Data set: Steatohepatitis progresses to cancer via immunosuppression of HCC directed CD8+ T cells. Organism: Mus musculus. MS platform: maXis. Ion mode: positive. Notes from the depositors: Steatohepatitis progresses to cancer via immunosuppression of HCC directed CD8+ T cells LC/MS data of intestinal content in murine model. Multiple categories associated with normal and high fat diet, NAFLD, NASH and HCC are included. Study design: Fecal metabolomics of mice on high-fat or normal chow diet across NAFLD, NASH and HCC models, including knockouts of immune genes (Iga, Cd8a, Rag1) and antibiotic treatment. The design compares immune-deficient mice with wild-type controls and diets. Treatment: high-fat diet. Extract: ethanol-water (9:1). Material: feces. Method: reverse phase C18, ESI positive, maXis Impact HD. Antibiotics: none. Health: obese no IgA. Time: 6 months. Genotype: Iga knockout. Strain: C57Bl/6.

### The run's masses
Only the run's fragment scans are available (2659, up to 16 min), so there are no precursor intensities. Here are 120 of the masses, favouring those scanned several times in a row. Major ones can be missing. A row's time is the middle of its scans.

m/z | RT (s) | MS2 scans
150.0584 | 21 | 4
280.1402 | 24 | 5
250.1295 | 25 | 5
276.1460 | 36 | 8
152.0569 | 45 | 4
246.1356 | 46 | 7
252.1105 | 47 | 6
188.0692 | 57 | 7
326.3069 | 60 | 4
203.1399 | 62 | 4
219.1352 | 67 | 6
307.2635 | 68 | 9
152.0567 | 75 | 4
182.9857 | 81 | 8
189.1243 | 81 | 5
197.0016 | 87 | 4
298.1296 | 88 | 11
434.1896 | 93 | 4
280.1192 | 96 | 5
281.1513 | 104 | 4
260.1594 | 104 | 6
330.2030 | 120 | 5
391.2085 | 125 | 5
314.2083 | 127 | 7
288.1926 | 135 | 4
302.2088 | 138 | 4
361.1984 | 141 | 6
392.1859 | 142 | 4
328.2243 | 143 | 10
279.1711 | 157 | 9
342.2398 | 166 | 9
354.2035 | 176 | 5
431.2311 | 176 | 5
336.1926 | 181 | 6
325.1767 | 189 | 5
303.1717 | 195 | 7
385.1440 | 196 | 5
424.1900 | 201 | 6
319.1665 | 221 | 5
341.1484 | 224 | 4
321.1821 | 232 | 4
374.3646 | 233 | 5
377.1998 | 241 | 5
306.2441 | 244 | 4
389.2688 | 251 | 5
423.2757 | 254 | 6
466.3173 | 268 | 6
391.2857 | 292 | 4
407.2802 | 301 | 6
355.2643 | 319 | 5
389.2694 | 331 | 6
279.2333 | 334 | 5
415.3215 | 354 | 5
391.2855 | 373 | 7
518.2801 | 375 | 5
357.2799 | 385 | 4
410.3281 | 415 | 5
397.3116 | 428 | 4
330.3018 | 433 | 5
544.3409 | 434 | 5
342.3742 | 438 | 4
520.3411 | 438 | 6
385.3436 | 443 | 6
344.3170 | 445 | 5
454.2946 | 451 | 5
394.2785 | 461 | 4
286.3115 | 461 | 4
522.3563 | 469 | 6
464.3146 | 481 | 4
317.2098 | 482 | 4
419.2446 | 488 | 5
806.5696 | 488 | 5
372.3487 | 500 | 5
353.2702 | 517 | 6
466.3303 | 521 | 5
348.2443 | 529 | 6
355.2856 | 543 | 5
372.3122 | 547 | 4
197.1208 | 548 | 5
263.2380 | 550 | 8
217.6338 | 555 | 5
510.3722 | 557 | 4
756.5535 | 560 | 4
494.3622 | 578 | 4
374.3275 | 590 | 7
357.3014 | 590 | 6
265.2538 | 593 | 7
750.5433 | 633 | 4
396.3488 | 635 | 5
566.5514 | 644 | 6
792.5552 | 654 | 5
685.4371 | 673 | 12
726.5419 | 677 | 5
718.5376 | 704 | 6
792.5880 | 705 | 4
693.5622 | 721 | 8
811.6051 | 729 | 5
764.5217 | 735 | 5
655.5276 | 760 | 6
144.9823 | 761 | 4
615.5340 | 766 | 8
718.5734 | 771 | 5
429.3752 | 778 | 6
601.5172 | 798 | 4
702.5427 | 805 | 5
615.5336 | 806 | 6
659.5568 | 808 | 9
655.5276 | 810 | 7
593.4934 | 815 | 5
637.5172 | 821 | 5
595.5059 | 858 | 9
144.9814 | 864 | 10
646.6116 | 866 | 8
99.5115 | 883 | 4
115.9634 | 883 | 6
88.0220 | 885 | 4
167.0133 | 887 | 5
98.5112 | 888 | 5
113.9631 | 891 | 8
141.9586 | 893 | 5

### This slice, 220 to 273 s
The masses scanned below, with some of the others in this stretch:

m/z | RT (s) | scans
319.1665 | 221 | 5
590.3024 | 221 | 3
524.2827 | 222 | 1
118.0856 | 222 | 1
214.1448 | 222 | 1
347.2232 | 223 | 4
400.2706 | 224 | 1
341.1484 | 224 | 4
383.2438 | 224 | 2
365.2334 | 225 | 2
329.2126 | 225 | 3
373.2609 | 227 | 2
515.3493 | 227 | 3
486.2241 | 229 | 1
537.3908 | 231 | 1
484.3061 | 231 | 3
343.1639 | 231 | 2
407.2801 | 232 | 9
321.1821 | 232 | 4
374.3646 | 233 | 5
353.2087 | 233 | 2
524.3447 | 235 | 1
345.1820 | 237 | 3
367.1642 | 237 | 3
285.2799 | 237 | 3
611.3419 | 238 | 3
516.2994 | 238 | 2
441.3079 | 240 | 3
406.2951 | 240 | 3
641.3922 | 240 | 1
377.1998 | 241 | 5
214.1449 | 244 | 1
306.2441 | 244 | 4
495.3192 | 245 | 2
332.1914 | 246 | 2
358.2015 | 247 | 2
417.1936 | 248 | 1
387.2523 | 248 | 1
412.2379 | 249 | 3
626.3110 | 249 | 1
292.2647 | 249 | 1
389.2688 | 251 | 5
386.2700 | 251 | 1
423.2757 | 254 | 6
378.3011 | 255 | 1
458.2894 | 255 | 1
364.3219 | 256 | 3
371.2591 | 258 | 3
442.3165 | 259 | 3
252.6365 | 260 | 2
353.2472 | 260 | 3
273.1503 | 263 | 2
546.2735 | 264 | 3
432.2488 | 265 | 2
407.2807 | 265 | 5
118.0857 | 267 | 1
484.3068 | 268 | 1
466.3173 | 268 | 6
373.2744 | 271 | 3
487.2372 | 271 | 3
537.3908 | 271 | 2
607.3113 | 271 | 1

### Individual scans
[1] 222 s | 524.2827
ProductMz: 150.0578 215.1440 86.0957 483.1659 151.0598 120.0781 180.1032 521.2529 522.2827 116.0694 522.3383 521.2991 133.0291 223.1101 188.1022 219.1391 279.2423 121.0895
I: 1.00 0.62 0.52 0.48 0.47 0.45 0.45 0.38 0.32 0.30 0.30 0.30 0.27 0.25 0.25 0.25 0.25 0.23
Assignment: Low-mass fragments fit 86.0957 C5H12N+. Possible markers: 86.0957 (leucine or isoleucine immonium).

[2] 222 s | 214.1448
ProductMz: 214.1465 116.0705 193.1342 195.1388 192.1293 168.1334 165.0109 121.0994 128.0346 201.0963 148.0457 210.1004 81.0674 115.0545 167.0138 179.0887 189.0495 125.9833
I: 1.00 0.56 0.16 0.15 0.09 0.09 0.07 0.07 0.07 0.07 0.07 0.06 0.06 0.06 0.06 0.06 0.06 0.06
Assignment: Low-mass fragments fit 128.0346 C5H6NO3+, 116.0705 C5H10NO2+.

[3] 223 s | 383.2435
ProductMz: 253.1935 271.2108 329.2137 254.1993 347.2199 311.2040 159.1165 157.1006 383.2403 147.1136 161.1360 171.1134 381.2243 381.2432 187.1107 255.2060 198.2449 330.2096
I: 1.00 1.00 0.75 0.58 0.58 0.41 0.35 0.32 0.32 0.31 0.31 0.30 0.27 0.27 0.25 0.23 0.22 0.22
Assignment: Tentative composition C21H35O6+.

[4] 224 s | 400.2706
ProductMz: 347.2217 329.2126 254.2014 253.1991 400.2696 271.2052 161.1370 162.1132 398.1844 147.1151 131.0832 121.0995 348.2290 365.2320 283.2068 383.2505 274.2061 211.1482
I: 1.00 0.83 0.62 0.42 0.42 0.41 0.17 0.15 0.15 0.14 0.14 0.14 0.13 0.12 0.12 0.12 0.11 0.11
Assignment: Composition C21H38NO6+; not identified further.
Peak formulas, by exact mass: 162.1132 C7H16NO3+; 211.1482 C16H19+; 271.2052 C19H27O+; 283.2068 C20H27O+; 329.2126 C21H29O3+; 347.2217 C21H31O4+ (2 H2O + NH3 lost); 348.2290 C21H32O4+•; 365.2320 C21H33O5+ (H2O + NH3 lost); 400.2696 C21H38NO6+ (precursor)

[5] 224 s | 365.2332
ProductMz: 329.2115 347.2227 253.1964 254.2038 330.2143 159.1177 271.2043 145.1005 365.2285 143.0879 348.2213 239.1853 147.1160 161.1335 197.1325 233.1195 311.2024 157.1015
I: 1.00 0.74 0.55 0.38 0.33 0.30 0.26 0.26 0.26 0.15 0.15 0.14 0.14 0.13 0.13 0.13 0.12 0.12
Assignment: Composition C21H33O5+; not identified further. Class: Steroids and steroid derivatives.
Chance of each structure for C21H32O5 [M+H]+: Tetrahydrocortisone, CC12CCC(O)CC1CCC1C2C(=O)CC2(C)C1CCC2(O)C(=O)CO 0.26; 5beta-dihydrocortisol, CC12CCC(=O)CC1CCC1C2C(O)CC2(C)C1CCC2(O)C(=O)CO 0.06; Tetrahydroaldosterone, CC12CCC(O)CC1CCC1C2C2CC3(C(O)O2)C(C(=O)CO)CCC13 0.05; other 0.63
Peak formulas, by exact mass: 145.1005 C11H13+; 147.1160 C11H15+; 157.1015 C12H13+; 159.1177 C12H15+; 197.1325 C15H17+; 254.2038 C19H26+•; 271.2043 C19H27O+ (C2H6O4 lost); 329.2115 C21H29O3+ (2 H2O lost); 347.2227 C21H31O4+ (H2O lost); 365.2285 C21H33O5+ (precursor)

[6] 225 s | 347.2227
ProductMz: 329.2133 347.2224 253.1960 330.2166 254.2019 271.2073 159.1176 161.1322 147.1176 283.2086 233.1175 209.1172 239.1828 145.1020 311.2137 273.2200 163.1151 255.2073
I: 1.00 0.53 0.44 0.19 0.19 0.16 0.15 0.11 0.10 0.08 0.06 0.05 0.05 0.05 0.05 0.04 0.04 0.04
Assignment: Composition C21H31O4+; not identified further. A better scan would help confirm this.

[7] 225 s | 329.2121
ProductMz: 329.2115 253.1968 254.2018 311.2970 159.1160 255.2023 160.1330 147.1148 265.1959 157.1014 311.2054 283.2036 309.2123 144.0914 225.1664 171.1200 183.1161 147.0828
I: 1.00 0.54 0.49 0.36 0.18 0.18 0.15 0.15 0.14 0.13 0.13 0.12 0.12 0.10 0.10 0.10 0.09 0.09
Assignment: Composition C21H29O3+; not identified further.

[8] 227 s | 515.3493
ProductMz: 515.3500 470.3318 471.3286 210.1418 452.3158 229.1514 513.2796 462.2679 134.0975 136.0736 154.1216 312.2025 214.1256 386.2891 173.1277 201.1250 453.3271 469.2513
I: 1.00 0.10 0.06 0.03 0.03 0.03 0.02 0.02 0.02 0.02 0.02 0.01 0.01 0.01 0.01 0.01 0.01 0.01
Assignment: No confident match or formula.

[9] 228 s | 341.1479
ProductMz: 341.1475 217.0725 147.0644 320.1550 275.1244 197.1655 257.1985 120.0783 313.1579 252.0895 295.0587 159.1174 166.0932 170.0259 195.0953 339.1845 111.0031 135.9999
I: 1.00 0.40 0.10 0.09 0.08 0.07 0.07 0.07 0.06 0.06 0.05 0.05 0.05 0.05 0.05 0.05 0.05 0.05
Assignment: Tentative composition C17H22N2NaO4+.

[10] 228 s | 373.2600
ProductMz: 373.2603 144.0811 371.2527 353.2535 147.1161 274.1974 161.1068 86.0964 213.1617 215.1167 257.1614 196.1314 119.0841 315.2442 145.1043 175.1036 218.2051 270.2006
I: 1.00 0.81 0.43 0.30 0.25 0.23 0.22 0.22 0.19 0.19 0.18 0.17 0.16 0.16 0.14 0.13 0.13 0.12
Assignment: Tentative composition C21H33N4O2+. A better scan would help confirm this.

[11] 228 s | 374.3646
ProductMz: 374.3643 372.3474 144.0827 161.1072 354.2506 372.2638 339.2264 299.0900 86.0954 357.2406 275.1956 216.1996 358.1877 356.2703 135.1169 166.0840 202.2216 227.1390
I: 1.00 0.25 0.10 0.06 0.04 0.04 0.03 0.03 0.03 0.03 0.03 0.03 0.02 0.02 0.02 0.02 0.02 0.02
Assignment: Tentative composition C22H48NO3+. A better scan would help confirm this.

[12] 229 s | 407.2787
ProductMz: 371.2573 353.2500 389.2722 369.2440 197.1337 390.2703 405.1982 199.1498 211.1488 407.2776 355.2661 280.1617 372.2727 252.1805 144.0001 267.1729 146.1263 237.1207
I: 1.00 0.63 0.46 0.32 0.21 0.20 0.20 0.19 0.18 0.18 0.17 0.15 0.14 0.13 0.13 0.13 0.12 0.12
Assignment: Tentative composition C24H39O5+.

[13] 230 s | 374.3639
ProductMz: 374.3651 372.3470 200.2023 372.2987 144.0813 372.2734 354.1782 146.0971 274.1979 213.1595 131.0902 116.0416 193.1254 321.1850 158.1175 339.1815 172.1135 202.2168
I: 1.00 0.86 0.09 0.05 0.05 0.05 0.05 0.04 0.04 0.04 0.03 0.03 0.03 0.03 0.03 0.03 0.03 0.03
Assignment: Candidate ion formulas, none certain: C22H48NO3+, score 0.45. Low-mass fragments fit 144.0813 C10H10N+.

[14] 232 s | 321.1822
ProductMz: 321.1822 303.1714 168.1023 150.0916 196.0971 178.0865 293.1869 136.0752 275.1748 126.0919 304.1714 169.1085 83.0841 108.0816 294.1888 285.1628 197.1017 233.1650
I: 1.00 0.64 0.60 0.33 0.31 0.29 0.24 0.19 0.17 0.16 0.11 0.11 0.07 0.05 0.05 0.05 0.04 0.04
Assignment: Ion C17H25N2O4+, likely [M+H]+ of C17H24N2O4; structure open.
Peak formulas, by exact mass: 108.0816 C7H10N+; 126.0919 C7H12NO+; 136.0752 C8H10NO+; 150.0916 C9H12NO+; 168.1023 C9H14NO2+; 178.0865 C10H12NO2+; 196.0971 C10H14NO3+; 233.1650 C14H21N2O+ (C3H4O3 lost); 275.1748 C16H23N2O2+ (CH2O2 lost); 293.1869 C16H25N2O3+ (CO lost); 303.1714 C17H23N2O3+ (H2O lost); 321.1822 C17H25N2O4+ (precursor)

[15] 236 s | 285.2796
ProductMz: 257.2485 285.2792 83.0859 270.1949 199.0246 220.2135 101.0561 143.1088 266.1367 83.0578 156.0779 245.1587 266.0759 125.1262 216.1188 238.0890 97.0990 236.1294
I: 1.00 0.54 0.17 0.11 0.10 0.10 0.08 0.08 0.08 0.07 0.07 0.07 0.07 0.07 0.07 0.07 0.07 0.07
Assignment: [M+H]+ of C18H36O2; a weak lead is ethyl hexadecanoate, CCCCCCCCCCCCCCCC(=O)OCC or something close to it.
Chance of each structure for C18H36O2 [M+H]+: ethyl hexadecanoate, CCCCCCCCCCCCCCCC(=O)OCC 0.35; stearic acid, CCCCCCCCCCCCCCCCCC(=O)O 0.13; other 0.52
Peak formulas, by exact mass: 83.0859 C6H11+; 257.2485 C16H33O2+ (C2H4 lost); 285.2792 C18H37O2+ (precursor)

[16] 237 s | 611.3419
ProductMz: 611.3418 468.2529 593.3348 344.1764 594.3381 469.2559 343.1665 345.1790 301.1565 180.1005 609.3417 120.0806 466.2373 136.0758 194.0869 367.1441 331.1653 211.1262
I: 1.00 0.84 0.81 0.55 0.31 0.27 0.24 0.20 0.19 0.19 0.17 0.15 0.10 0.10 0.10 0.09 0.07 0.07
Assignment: Ion C33H47N4O7+, likely [M+H]+ of C33H46N4O7; structure open.
Chance of each structure for C33H46N4O7 [M+H]+: CCC1C(C=C2NC(Cc3[nH]c(CC4NC(=O)C(C(C)O)=C4C)c(C)c3CCC(=O)O)=C(CCC(=O)O)C2C)NC(=O)C1C 0.06; CC=C1C(O)NC(Cc2[nH]c(C=c3[nH]c(=C(O)C4NC(=O)C(C)C4CC)c(C)c3CCC(=O)O)c(CCC(=O)O)c2C)C1C 0.06; other 0.88
Peak formulas, by exact mass: 120.0806 C8H10N+; 136.0758 C8H10NO+; 180.1005 C8H12N4O+•; 301.1565 C20H19N3+•; 331.1653 C18H23N2O4+; 343.1665 C19H23N2O4+; 344.1764 C22H22N3O+; 466.2373 C31H32NO3+; 468.2529 C31H34NO3+; 593.3348 C33H45N4O6+ (H2O lost); 611.3418 C33H47N4O7+ (precursor)

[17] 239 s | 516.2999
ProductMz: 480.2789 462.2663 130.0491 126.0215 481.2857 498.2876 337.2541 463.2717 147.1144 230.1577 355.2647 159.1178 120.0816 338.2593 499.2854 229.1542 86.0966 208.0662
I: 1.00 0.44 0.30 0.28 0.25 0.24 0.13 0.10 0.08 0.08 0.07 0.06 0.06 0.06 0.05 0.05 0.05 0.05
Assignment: [M+H]+ of C26H45NO7S. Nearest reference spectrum taurohyocholic acid, CC(CCC(=O)NCCS(=O)(=O)O)C1CCC2C3C(O)C(O)C4CC(O)CCC4(C)C3CCC12C; the fit is partial, so an isomer is as likely. Ambiguous: Taurocholic acid (CC(CCC(O)=NCCS(=O)(=O)O)C1CCC2C3C(O)CC4CC(O)CCC4(C)C3CC(O)C12C) fits too.
Peak formulas, by exact mass: 126.0215 C2H8NO3S+; 462.2663 C26H40NO4S+ (3 H2O lost); 480.2789 C26H42NO5S+ (2 H2O lost); 481.2857 C26H43NO5S+•; 498.2876 C26H44NO6S+ (H2O lost)

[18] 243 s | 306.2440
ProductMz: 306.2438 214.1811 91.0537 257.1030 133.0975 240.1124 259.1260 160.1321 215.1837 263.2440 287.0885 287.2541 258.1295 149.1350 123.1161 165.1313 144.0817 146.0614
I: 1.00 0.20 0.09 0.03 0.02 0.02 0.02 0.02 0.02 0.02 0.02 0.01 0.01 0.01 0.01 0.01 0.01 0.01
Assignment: Composition C19H32NO2+; not identified further.
Peak formulas, by exact mass: 91.0537 C7H7+; 123.1161 C9H15+; 144.0817 C10H10N+; 160.1321 C8H18NO2+; 214.1811 C12H24NO2+ (C7H8 lost); 306.2438 C19H32NO2+ (precursor)

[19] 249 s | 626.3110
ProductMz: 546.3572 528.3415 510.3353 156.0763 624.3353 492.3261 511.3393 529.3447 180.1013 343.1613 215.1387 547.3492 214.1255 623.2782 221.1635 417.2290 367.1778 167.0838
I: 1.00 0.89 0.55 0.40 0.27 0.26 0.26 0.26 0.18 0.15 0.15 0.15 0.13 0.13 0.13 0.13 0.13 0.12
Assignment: Low-mass fragments fit 156.0763 C6H10N3O2+.

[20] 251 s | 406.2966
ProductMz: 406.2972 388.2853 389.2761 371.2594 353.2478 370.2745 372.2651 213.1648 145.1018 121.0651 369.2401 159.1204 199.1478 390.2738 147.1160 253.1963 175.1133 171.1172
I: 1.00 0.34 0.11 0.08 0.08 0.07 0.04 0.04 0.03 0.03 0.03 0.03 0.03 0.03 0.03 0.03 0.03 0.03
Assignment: Composition C24H40NO4+; not identified further.
Chance of each structure for C24H39NO4 [M+H]+: CC(CCC(=O)O)C1CCC2C3C(O)CC4CC(N)CCC4(C)C3CC(=O)C12C 0.14; CC(CCC(=O)O)C1CCC2C3NC(=O)CC4CC(O)CCC4(C)C3CCC12C 0.03; other 0.83
Peak formulas, by exact mass: 121.0651 C8H9O+; 145.1018 C11H13+; 147.1160 C11H15+; 171.1172 C13H15+; 199.1478 C15H19+; 353.2478 C24H33O2+ (2 H2O + NH3 lost); 370.2745 C24H36NO2+ (2 H2O lost); 371.2594 C24H35O3+ (H2O + NH3 lost); 388.2853 C24H38NO3+ (H2O lost); 406.2972 C24H40NO4+ (precursor)

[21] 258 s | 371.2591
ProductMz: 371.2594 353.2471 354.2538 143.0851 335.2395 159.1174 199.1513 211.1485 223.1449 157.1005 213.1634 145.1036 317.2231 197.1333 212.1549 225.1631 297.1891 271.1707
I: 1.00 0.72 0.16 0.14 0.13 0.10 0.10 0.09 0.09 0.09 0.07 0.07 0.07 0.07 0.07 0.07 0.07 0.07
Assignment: Composition C24H35O3+; not identified further.
Peak formulas, by exact mass: 143.0851 C11H11+; 157.1005 C12H13+; 159.1174 C12H15+; 197.1333 C15H17+; 211.1485 C16H19+; 213.1634 C16H21+; 225.1631 C17H21+; 353.2471 C24H33O2+ (H2O lost); 354.2538 C24H34O2+•; 371.2594 C24H35O3+ (precursor)

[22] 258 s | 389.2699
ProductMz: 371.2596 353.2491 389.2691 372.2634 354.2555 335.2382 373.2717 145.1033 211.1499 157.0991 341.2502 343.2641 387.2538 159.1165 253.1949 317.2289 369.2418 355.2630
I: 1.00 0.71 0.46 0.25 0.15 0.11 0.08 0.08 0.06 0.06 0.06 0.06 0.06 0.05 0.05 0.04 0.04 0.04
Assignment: Composition C24H37O4+; not identified further.
Chance of each structure: 3beta-Hydroxy-11-oxo-5beta-chol-8-en-24-oic Acid, CC(CCC(=O)O)C1CCC2C3=C(C(=O)CC21C)C1(C)CCC(O)CC1CC3 as [M+H]+ 0.04; 3,12-Diketocholanic acid, CC(CCC(=O)O)C1CCC2C3CCC4CC(=O)CCC4(C)C3CC(=O)C12C as [M+H]+ 0.04; 3beta,7alpha,12alpha-Trihydroxychol-5-en-24-oic Acid, CC(CCC(=O)O)C1CCC2C3C(O)C=C4CC(O)CCC4(C)C3CC(O)C12C as [M+H-H2O]+ 0.03; other 0.89
Peak formulas, by exact mass: 159.1165 C12H15+; 253.1949 C19H25+; 335.2382 C24H31O+ (3 H2O lost); 343.2641 C23H35O2+ (CH2O2 lost); 353.2491 C24H33O2+ (2 H2O lost); 354.2555 C24H34O2+•; 371.2596 C24H35O3+ (H2O lost); 389.2691 C24H37O4+ (precursor)

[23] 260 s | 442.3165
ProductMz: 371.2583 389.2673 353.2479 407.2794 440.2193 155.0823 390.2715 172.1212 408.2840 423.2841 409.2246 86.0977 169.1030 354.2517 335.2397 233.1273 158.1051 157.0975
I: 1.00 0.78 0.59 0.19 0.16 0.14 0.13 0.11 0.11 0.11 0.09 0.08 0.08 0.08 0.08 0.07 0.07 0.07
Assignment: Composition C24H44NO6+; not identified further.
Chance of each structure for C24H40O6 [M+NH4]+: CC(CCC(=O)O)C1CCC2C3C(O)CC4CCC(O)C(O)C4(C)C3CC(O)C12C 0.19; CC(CCC(=O)O)C1CCC2C3C(O)CC4C(O)CC(O)CC4(C)C3CC(O)C12C 0.06; CC(CCC(=O)O)C1CCC2C3C(O)CC4(O)CC(O)CCC4(C)C3CC(O)C12C 0.06; CC(CCC(=O)O)C1CCC2C3C(O)CC4CC(O)CCC4(CO)C3CC(O)C12C 0.04; other 0.65
Peak formulas, by exact mass: 353.2479 C24H33O2+; 371.2583 C24H35O3+; 389.2673 C24H37O4+ (2 H2O + NH3 lost); 407.2794 C24H39O5+ (H2O + NH3 lost)

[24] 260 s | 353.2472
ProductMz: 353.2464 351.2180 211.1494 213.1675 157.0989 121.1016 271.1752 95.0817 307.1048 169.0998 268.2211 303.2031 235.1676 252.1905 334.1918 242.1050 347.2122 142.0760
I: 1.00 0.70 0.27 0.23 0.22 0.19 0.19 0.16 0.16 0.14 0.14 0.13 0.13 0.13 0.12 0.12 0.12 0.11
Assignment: Tentative composition C24H33O2+. A better scan would help confirm this. Some main peaks are unassigned, so the spectrum may be mixed.

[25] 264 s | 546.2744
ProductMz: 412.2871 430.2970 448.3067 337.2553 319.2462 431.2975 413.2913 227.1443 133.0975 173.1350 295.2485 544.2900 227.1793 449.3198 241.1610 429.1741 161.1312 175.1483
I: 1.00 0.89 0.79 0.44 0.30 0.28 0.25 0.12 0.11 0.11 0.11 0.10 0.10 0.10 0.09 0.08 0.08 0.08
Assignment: Ion C26H44NO9S+, likely [M+H]+ of C26H43NO9S; structure open. Class: Steroids and steroid derivatives.
Peak formulas, by exact mass: 173.1350 C10H21S+; 175.1483 C13H19+; 227.1793 C17H23+; 241.1610 C14H25OS+; 337.2553 C21H37OS+; 412.2871 C23H42NO3S+; 429.1741 C24H29O5S+; 430.2970 C23H44NO4S+; 448.3067 C26H42NO5+ (H2O4S lost)

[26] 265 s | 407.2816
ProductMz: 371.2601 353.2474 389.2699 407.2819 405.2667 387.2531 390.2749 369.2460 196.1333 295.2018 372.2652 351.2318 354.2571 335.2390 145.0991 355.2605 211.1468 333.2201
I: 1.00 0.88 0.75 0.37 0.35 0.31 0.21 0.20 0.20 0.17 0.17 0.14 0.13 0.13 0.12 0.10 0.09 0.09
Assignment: Composition C24H39O5+; not identified further. A better scan would help confirm this.

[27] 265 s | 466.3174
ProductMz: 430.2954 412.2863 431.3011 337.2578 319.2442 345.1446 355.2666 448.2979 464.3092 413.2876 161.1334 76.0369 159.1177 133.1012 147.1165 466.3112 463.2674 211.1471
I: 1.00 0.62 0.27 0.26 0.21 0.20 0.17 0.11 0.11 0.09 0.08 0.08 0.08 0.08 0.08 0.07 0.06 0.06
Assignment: Level 3: C26H43NO6 | [M+H]+ | glycohyocholic acid or isomer | C12CC(O)CCC1(C)C1CCC3(C)C(C(C)CCC(=O)NCC(=O)O)CCC3C1C(O)C2O Could also be glycocholic acid (CC(CCC(=O)NCC(=O)O)C1CCC2C3C(O)CC4CC(O)CCC4(C)C3CC(O)C12C).
Peak formulas, by exact mass: 337.2578 C17H37O6+; 412.2863 C26H38NO3+ (3 H2O lost); 430.2954 C26H40NO4+ (2 H2O lost)

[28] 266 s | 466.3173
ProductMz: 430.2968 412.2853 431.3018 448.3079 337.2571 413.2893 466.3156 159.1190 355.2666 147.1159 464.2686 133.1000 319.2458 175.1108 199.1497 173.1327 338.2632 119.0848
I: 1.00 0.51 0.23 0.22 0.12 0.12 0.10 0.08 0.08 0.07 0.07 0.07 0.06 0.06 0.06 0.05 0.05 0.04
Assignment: Tentative: glycohyocholic acid (C26H43NO6, [M+H]+), C(CC(C)C1CCC2C3C(O)C(O)C4CC(O)CCC4(C)C3CCC12C)C(=O)NCC(=O)O, or a close isomer. The spectrum does not separate it from glycocholic acid (CC(CCC(=O)NCC(=O)O)C1CCC2C3C(O)CC4CC(O)CCC4(C)C3CC(O)C12C).
Peak formulas, by exact mass: 337.2571 C17H37O6+; 412.2853 C26H38NO3+ (3 H2O lost); 430.2968 C26H40NO4+ (2 H2O lost); 466.3156 C26H44NO6+ (precursor)

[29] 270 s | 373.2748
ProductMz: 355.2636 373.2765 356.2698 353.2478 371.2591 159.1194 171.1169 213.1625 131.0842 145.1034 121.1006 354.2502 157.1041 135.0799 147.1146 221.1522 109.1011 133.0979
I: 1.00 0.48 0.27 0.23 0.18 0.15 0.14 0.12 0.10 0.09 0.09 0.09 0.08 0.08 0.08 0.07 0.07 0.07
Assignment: Composition C24H37O3+; not identified further. Class: Steroids and steroid derivatives.
Peak formulas, by exact mass: 109.1011 C8H13+; 121.1006 C9H13+; 135.0799 C9H11O+; 171.1169 C13H15+; 355.2636 C24H35O2+ (H2O lost); 373.2765 C24H37O3+ (precursor)

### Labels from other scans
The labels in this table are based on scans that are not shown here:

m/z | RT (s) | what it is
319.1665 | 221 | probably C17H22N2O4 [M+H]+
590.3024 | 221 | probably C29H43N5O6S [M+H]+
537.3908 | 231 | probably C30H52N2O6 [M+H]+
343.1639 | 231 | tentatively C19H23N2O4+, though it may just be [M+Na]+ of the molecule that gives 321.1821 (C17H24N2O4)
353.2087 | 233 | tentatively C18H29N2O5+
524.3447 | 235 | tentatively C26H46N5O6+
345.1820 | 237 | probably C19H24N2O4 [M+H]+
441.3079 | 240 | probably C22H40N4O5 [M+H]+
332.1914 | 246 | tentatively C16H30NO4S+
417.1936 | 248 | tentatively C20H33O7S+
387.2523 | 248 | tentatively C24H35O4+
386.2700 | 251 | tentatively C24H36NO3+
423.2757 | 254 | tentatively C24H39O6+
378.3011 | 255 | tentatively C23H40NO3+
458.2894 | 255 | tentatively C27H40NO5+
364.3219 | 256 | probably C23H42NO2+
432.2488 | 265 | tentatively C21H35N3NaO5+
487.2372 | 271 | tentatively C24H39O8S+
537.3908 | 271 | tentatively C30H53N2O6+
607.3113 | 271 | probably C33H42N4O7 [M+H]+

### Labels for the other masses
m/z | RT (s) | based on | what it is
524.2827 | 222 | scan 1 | unknown
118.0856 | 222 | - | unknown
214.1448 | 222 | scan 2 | unknown
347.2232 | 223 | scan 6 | probably C21H31O4+
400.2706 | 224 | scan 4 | C21H38NO6+
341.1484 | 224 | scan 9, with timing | probably [M+Na]+ of the molecule that gives 319.1665 (C17H22N2O4)
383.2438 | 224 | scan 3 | tentatively C21H35O6+
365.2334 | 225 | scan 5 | C21H33O5+
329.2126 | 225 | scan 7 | probably C21H29O3+
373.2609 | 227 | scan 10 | tentatively C21H33N4O2+
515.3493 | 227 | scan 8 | unknown
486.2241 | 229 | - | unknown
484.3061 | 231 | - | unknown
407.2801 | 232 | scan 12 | tentatively C24H39O5+
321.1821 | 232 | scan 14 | probably C17H24N2O4 [M+H]+
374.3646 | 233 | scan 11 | tentatively C22H48NO3+
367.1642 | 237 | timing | probably [M+Na]+ of the molecule that gives 345.1820 (C19H24N2O4)
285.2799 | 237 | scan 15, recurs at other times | tentatively ethyl hexadecanoate or an isomer, C18H36O2 [M+H]+ (perhaps background, or a peak's tail)
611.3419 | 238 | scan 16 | probably C33H46N4O7 [M+H]+
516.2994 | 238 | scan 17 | tentatively taurohyocholic acid or an isomer, C26H45NO7S [M+H]+
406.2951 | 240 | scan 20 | C24H40NO4+
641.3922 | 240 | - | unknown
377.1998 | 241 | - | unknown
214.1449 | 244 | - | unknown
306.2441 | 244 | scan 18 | C19H32NO2+
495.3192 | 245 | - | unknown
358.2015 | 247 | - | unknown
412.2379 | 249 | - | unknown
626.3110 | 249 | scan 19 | unknown
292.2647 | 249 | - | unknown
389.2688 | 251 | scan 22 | C24H37O4+
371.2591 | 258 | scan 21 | C24H35O3+
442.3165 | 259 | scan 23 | C24H44NO6+
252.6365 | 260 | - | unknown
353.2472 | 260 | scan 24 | tentatively C24H33O2+ (the spectrum may be mixed)
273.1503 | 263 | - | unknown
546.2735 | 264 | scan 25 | probably C26H43NO9S [M+H]+
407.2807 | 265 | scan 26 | probably C24H39O5+
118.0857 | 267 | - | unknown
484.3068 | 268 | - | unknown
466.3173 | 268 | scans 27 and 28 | tentatively glycohyocholic acid or an isomer, C26H43NO6 [M+H]+
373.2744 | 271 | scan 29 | C24H37O3+

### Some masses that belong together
- At 221 s, 2 masses probably come from one molecule, C17H22N2O4: 319.1665 [M+H]+ and 341.1484 [M+Na]+.
- At 237 s, 2 masses probably come from one molecule, C19H24N2O4: 345.1820 [M+H]+ and 367.1642 [M+Na]+.